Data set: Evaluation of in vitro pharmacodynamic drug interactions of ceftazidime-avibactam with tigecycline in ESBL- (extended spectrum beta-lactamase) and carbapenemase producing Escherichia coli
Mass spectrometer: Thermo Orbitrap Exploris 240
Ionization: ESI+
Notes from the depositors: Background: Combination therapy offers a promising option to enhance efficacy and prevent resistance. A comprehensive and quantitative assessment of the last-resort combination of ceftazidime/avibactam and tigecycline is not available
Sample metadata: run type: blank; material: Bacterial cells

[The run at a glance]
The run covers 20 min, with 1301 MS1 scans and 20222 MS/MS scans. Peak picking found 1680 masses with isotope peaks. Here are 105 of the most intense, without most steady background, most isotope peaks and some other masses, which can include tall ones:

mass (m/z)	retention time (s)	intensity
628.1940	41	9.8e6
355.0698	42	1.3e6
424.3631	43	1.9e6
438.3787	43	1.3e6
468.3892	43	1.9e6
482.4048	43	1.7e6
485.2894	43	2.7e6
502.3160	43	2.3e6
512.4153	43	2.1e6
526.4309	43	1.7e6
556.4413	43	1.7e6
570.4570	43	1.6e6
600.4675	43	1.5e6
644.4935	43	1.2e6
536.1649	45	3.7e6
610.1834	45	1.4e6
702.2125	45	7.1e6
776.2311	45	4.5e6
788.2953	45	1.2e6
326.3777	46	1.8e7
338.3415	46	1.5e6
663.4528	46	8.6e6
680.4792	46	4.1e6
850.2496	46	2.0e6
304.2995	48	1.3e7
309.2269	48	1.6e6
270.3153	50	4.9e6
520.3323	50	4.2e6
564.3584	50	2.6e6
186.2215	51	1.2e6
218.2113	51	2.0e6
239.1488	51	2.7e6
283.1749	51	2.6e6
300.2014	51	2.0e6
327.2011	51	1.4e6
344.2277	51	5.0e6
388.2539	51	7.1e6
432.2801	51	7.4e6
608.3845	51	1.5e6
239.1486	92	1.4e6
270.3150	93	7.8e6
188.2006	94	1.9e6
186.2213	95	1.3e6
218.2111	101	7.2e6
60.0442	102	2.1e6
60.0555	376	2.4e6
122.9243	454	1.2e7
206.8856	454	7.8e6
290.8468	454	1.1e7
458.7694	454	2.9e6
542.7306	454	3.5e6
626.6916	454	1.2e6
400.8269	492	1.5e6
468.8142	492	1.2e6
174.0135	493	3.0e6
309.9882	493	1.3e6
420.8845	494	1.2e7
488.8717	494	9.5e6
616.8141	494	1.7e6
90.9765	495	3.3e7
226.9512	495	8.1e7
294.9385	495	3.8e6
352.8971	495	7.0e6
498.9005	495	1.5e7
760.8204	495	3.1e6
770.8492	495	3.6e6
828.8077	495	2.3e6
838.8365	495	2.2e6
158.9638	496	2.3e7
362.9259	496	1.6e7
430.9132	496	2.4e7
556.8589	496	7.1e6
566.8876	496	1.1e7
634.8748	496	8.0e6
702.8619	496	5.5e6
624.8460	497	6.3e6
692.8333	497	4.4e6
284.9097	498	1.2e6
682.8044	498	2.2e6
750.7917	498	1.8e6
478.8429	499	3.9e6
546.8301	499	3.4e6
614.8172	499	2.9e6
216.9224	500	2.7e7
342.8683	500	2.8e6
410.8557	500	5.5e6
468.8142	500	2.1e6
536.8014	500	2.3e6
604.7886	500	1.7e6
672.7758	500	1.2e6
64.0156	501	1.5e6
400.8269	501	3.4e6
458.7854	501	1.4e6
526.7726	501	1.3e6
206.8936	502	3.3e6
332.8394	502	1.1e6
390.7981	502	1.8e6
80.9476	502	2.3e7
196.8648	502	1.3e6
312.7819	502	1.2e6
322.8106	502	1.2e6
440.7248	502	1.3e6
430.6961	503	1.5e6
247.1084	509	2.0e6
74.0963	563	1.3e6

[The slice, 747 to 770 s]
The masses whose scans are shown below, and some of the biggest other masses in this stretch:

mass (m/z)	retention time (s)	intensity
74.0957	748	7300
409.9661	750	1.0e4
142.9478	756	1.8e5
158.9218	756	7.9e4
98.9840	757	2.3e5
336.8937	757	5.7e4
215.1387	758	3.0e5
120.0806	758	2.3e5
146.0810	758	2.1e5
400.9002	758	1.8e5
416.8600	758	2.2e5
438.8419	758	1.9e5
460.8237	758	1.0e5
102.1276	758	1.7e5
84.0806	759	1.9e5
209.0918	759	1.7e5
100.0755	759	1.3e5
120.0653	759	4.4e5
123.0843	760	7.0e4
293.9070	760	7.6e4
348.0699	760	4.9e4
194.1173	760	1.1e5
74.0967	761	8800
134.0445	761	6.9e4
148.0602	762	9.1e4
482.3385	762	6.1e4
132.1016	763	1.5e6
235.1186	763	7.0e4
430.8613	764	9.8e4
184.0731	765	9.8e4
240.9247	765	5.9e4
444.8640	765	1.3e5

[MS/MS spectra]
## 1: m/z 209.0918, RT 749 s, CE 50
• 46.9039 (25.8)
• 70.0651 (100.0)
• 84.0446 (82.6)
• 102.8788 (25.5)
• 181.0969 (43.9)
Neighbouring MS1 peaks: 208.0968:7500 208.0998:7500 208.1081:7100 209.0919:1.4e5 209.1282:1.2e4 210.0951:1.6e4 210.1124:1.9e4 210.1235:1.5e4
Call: Ion formula C10H13N2O3+; adduct and structure open. Likely class: Carboxylic acids and derivatives.
Peak formulas, by exact mass:
70.0651 C4H8N+
84.0446 C4H6NO+
181.0969 C9H13N2O2+ (CO lost)

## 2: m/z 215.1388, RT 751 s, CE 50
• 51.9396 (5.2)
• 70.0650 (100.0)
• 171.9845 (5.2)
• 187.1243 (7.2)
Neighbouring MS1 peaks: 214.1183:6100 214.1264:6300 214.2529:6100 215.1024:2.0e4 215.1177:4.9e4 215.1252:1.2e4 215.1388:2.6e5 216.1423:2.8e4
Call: Ion formula C10H19N2O3+; adduct and structure open. Likely class: Carboxylic acids and derivatives.
Peak formulas, by exact mass:
70.0650 C4H8N+

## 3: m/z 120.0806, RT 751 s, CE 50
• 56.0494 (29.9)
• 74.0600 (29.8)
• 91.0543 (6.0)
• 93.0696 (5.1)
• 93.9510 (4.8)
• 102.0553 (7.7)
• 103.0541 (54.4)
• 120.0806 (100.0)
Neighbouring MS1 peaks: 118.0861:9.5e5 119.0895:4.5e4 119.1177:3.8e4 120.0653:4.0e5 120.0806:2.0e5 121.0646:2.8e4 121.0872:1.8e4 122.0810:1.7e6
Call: Ion formula C8H10N+; adduct and structure open.
Peak formulas, by exact mass:
56.0494 C3H6N+ (C5H4 lost)
91.0543 C7H7+ (CH3N lost)
93.0696 C7H9+ (HCN lost)
103.0541 C8H7+ (NH3 lost)
120.0806 C8H10N+ (precursor)

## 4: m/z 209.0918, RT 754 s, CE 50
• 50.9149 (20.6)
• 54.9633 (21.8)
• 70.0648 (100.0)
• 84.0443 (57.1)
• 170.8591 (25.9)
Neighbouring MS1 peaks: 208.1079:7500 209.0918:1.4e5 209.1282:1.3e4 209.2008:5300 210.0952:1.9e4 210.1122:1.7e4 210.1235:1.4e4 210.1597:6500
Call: Ion formula C10H13N2O3+; adduct and structure open.
Peak formulas, by exact mass:
70.0648 C4H8N+
84.0443 C4H6NO+

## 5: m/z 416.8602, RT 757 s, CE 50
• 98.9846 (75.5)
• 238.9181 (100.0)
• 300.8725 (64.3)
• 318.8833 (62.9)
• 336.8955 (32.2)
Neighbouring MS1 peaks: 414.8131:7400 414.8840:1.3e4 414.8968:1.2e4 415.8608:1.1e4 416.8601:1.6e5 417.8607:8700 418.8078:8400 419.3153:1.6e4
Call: Reads as inorganic or metal-containing ion.

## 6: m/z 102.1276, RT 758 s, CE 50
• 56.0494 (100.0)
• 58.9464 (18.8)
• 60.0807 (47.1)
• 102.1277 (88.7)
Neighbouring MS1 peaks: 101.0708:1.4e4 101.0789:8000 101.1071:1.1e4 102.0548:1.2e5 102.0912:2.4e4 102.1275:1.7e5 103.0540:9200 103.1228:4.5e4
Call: Ion C6H16N+, likely [M+H]+ of C6H15N; structure open.

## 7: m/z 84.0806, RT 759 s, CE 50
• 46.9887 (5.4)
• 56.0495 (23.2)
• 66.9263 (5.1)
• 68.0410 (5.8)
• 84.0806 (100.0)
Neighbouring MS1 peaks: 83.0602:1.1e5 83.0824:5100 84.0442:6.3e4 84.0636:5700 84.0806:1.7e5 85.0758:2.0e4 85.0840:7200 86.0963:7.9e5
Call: Ion C5H10N+, likely [M+H]+ of C5H9N; structure open.
Peak formulas, by exact mass:
56.0495 C3H6N+ (C2H4 lost)
84.0806 C5H10N+ (precursor)
Possible structures for C5H9N [M+H]+ (probability):
Pentanenitrile, CCCCC#N: 0.13
2-Methylbutyronitrile, CCC(C)C#N: 0.04
something else: 0.83

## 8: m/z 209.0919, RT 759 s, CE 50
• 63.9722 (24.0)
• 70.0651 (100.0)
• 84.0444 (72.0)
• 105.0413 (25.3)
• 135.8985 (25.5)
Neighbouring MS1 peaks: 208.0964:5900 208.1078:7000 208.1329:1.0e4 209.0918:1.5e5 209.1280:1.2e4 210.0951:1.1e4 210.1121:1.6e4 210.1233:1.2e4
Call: Tentative composition C10H13N2O3+.
Peak formulas, by exact mass:
70.0651 C4H8N+
84.0444 C4H6NO+

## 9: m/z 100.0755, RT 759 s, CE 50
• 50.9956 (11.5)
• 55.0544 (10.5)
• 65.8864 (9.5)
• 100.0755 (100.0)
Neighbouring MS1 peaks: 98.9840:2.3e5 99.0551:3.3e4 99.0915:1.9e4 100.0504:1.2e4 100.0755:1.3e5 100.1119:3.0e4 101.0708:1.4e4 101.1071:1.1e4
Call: Tentative composition C5H10NO+.

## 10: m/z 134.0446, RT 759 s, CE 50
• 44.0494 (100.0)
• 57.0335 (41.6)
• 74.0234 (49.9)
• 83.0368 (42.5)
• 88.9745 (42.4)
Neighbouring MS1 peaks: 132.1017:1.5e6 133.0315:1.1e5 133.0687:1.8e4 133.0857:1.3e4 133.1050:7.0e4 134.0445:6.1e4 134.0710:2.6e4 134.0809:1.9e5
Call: Ion C4H8NO4+, likely [M+H]+ of C4H7NO4; structure open. The spectrum may be mixed.
Peak formulas, by exact mass:
44.0494 C2H6N+ (C2H2O4 lost)
57.0335 C3H5O+ (CH3NO3 lost)
74.0234 C2H4NO2+ (C2H4O2 lost)
Possible structures for C4H7NO4 [M+H]+ (probability):
Aspartic acid, NC(CC(=O)O)C(=O)O: 0.26
something else: 0.74

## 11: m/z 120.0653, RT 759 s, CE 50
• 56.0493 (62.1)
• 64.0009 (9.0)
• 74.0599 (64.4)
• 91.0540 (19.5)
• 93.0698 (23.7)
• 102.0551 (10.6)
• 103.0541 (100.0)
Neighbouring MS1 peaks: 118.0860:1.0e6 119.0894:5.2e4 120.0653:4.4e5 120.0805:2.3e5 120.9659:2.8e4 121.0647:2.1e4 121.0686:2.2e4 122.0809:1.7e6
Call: Ion formula C4H10NO3+; adduct and structure open.

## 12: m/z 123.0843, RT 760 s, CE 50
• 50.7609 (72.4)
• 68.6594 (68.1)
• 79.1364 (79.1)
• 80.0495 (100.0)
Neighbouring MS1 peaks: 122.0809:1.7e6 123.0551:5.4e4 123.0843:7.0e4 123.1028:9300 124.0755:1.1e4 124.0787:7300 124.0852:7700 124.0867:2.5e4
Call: Tentative composition C4H12NO3+. The selected precursor is its M+1 isotope peak. The spectrum may be mixed.

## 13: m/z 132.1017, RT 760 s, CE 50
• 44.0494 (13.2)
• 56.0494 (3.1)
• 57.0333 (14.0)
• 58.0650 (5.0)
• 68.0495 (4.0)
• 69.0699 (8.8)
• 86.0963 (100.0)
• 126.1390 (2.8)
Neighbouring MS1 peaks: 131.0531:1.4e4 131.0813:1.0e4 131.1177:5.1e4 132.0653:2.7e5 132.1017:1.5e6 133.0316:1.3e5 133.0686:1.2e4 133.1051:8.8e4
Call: Likely Leucine, CC(C)CC(N)C(=O)O or a close isomer (C6H13NO2, [M+H]+). Likely class: Carboxylic acids and derivatives.
Peak formulas, by exact mass:
44.0494 C2H6N+ (C4H8O2 lost)
57.0333 C3H5O+ (C3H9NO lost)
58.0650 C3H8N+ (C3H6O2 lost)
69.0699 C5H9+ (CH5NO2 lost)
86.0963 C5H12N+ (CH2O2 lost)

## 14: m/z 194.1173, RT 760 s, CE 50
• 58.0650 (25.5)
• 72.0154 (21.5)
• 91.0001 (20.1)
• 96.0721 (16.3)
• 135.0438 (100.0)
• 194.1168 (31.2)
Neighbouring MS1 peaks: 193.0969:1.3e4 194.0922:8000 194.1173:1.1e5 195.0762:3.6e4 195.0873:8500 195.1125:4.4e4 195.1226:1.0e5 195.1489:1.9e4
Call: Losses from the precursor: C3H9N to 135.0438. No confident formula. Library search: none.

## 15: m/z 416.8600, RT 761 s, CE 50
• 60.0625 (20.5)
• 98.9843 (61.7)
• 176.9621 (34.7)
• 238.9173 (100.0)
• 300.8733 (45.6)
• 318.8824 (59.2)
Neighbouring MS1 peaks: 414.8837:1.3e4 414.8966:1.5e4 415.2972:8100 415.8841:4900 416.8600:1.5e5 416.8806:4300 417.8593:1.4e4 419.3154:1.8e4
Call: Reads as inorganic or metal-containing ion.

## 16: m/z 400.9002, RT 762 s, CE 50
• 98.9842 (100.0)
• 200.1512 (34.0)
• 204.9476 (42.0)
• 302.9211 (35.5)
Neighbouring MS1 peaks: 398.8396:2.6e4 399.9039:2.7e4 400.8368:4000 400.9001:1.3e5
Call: Reads as inorganic or metal-containing ion.

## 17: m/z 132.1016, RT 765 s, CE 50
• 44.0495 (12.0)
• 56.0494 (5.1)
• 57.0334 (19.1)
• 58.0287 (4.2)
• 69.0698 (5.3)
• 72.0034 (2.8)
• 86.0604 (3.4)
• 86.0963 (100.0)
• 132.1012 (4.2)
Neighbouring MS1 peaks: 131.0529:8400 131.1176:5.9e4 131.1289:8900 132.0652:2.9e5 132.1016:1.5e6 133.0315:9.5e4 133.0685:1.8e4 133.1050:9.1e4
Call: Likely Leucine, CC(C)CC(N)C(=O)O or a close isomer (C6H13NO2, [M+H]+). Likely class: Carboxylic acids and derivatives.
Peak formulas, by exact mass:
44.0495 C2H6N+ (C4H8O2 lost)
56.0494 C3H6N+ (C3H8O2 lost)
57.0334 C3H5O+ (C3H9NO lost)
58.0287 C2H4NO+ (C4H10O lost)
69.0698 C5H9+ (CH5NO2 lost)
86.0963 C5H12N+ (CH2O2 lost)
132.1012 C6H14NO2+ (precursor)

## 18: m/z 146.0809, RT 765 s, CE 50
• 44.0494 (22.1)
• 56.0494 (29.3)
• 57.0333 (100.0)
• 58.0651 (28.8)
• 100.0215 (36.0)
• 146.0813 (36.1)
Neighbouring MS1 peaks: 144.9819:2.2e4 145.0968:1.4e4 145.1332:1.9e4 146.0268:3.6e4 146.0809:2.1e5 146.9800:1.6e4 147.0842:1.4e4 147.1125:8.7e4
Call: Ion C6H12NO3+, likely [M+H]+ of C6H11NO3; structure open.
Peak formulas, by exact mass:
44.0494 C2H6N+
56.0494 C3H6N+ (C3H6O3 lost)
57.0333 C3H5O+ (C3H7NO2 lost)
58.0651 C3H8N+ (C3H4O3 lost)
146.0813 C6H12NO3+ (precursor)

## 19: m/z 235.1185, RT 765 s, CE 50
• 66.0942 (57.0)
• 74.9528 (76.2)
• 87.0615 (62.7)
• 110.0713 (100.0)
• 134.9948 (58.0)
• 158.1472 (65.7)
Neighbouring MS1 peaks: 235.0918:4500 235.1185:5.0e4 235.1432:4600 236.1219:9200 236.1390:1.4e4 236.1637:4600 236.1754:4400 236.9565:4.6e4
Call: Ion formula C11H15N4O2+; adduct and structure open. A better scan would help confirm this. Some main peaks are unassigned, so the spectrum may be mixed.

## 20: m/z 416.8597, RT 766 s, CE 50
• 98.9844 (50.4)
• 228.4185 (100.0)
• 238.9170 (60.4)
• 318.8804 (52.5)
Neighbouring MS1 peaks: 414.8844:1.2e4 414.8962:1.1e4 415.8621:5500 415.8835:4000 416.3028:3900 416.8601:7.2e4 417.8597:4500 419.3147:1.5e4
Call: Reads as inorganic or metal-containing ion. A better scan would help confirm this.

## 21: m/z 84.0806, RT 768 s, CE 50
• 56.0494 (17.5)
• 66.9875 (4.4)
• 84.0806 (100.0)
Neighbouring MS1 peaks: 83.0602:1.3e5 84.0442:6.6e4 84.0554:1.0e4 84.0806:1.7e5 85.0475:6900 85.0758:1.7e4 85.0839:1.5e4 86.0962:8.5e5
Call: Ion C5H10N+, likely [M+H]+ of C5H9N; structure open. A better scan would help confirm this.
Peak formulas, by exact mass:
56.0494 C3H6N+ (C2H4 lost)
84.0806 C5H10N+ (precursor)
Possible structures for C5H9N [M+H]+ (probability):
2-Methylbutyronitrile, CCC(C)C#N: 0.10
1-methyl-1-azaspiro[2.2]pentane, CN1CC12CC2: 0.03
something else: 0.87

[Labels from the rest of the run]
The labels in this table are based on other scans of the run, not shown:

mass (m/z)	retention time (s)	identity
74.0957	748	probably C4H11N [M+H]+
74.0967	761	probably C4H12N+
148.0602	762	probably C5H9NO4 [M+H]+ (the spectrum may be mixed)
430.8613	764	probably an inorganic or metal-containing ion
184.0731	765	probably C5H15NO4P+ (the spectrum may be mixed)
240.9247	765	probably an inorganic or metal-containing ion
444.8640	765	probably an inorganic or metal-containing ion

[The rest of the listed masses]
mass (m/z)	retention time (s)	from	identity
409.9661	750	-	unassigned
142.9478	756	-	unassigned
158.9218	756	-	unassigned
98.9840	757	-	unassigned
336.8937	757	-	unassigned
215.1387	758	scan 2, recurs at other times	C10H19N2O3+ (perhaps background, or a peak's tail)
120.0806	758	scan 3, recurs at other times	C8H10N+ (perhaps background, or a peak's tail)
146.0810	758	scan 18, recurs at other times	probably C6H11NO3 [M+H]+ (perhaps background, or a peak's tail)
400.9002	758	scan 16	probably an inorganic or metal-containing ion
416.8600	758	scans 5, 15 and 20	probably an inorganic or metal-containing ion
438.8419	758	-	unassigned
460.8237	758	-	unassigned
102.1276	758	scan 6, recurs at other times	probably C6H15N [M+H]+ (perhaps background, or a peak's tail)
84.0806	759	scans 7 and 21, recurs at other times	probably C5H9N [M+H]+ (perhaps background, or a peak's tail)
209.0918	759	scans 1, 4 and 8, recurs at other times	C10H13N2O3+ (perhaps background, or a peak's tail)
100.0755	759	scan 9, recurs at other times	tentatively C5H10NO+ (perhaps background, or a peak's tail)
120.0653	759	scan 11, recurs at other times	probably C4H10NO3+ (perhaps background, or a peak's tail)
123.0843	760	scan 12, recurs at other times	perhaps an isotope peak of C4H12NO3+ (perhaps background, or a peak's tail)
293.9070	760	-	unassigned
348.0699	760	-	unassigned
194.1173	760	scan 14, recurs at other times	unassigned (perhaps background, or a peak's tail)
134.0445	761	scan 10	probably C4H7NO4 [M+H]+ (the spectrum may be mixed)
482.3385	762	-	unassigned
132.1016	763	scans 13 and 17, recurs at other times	likely Leucine or an isomer, C6H13NO2 [M+H]+ (perhaps background, or a peak's tail)
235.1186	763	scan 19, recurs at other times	probably C11H15N4O2+ (the spectrum may be mixed) (perhaps background, or a peak's tail)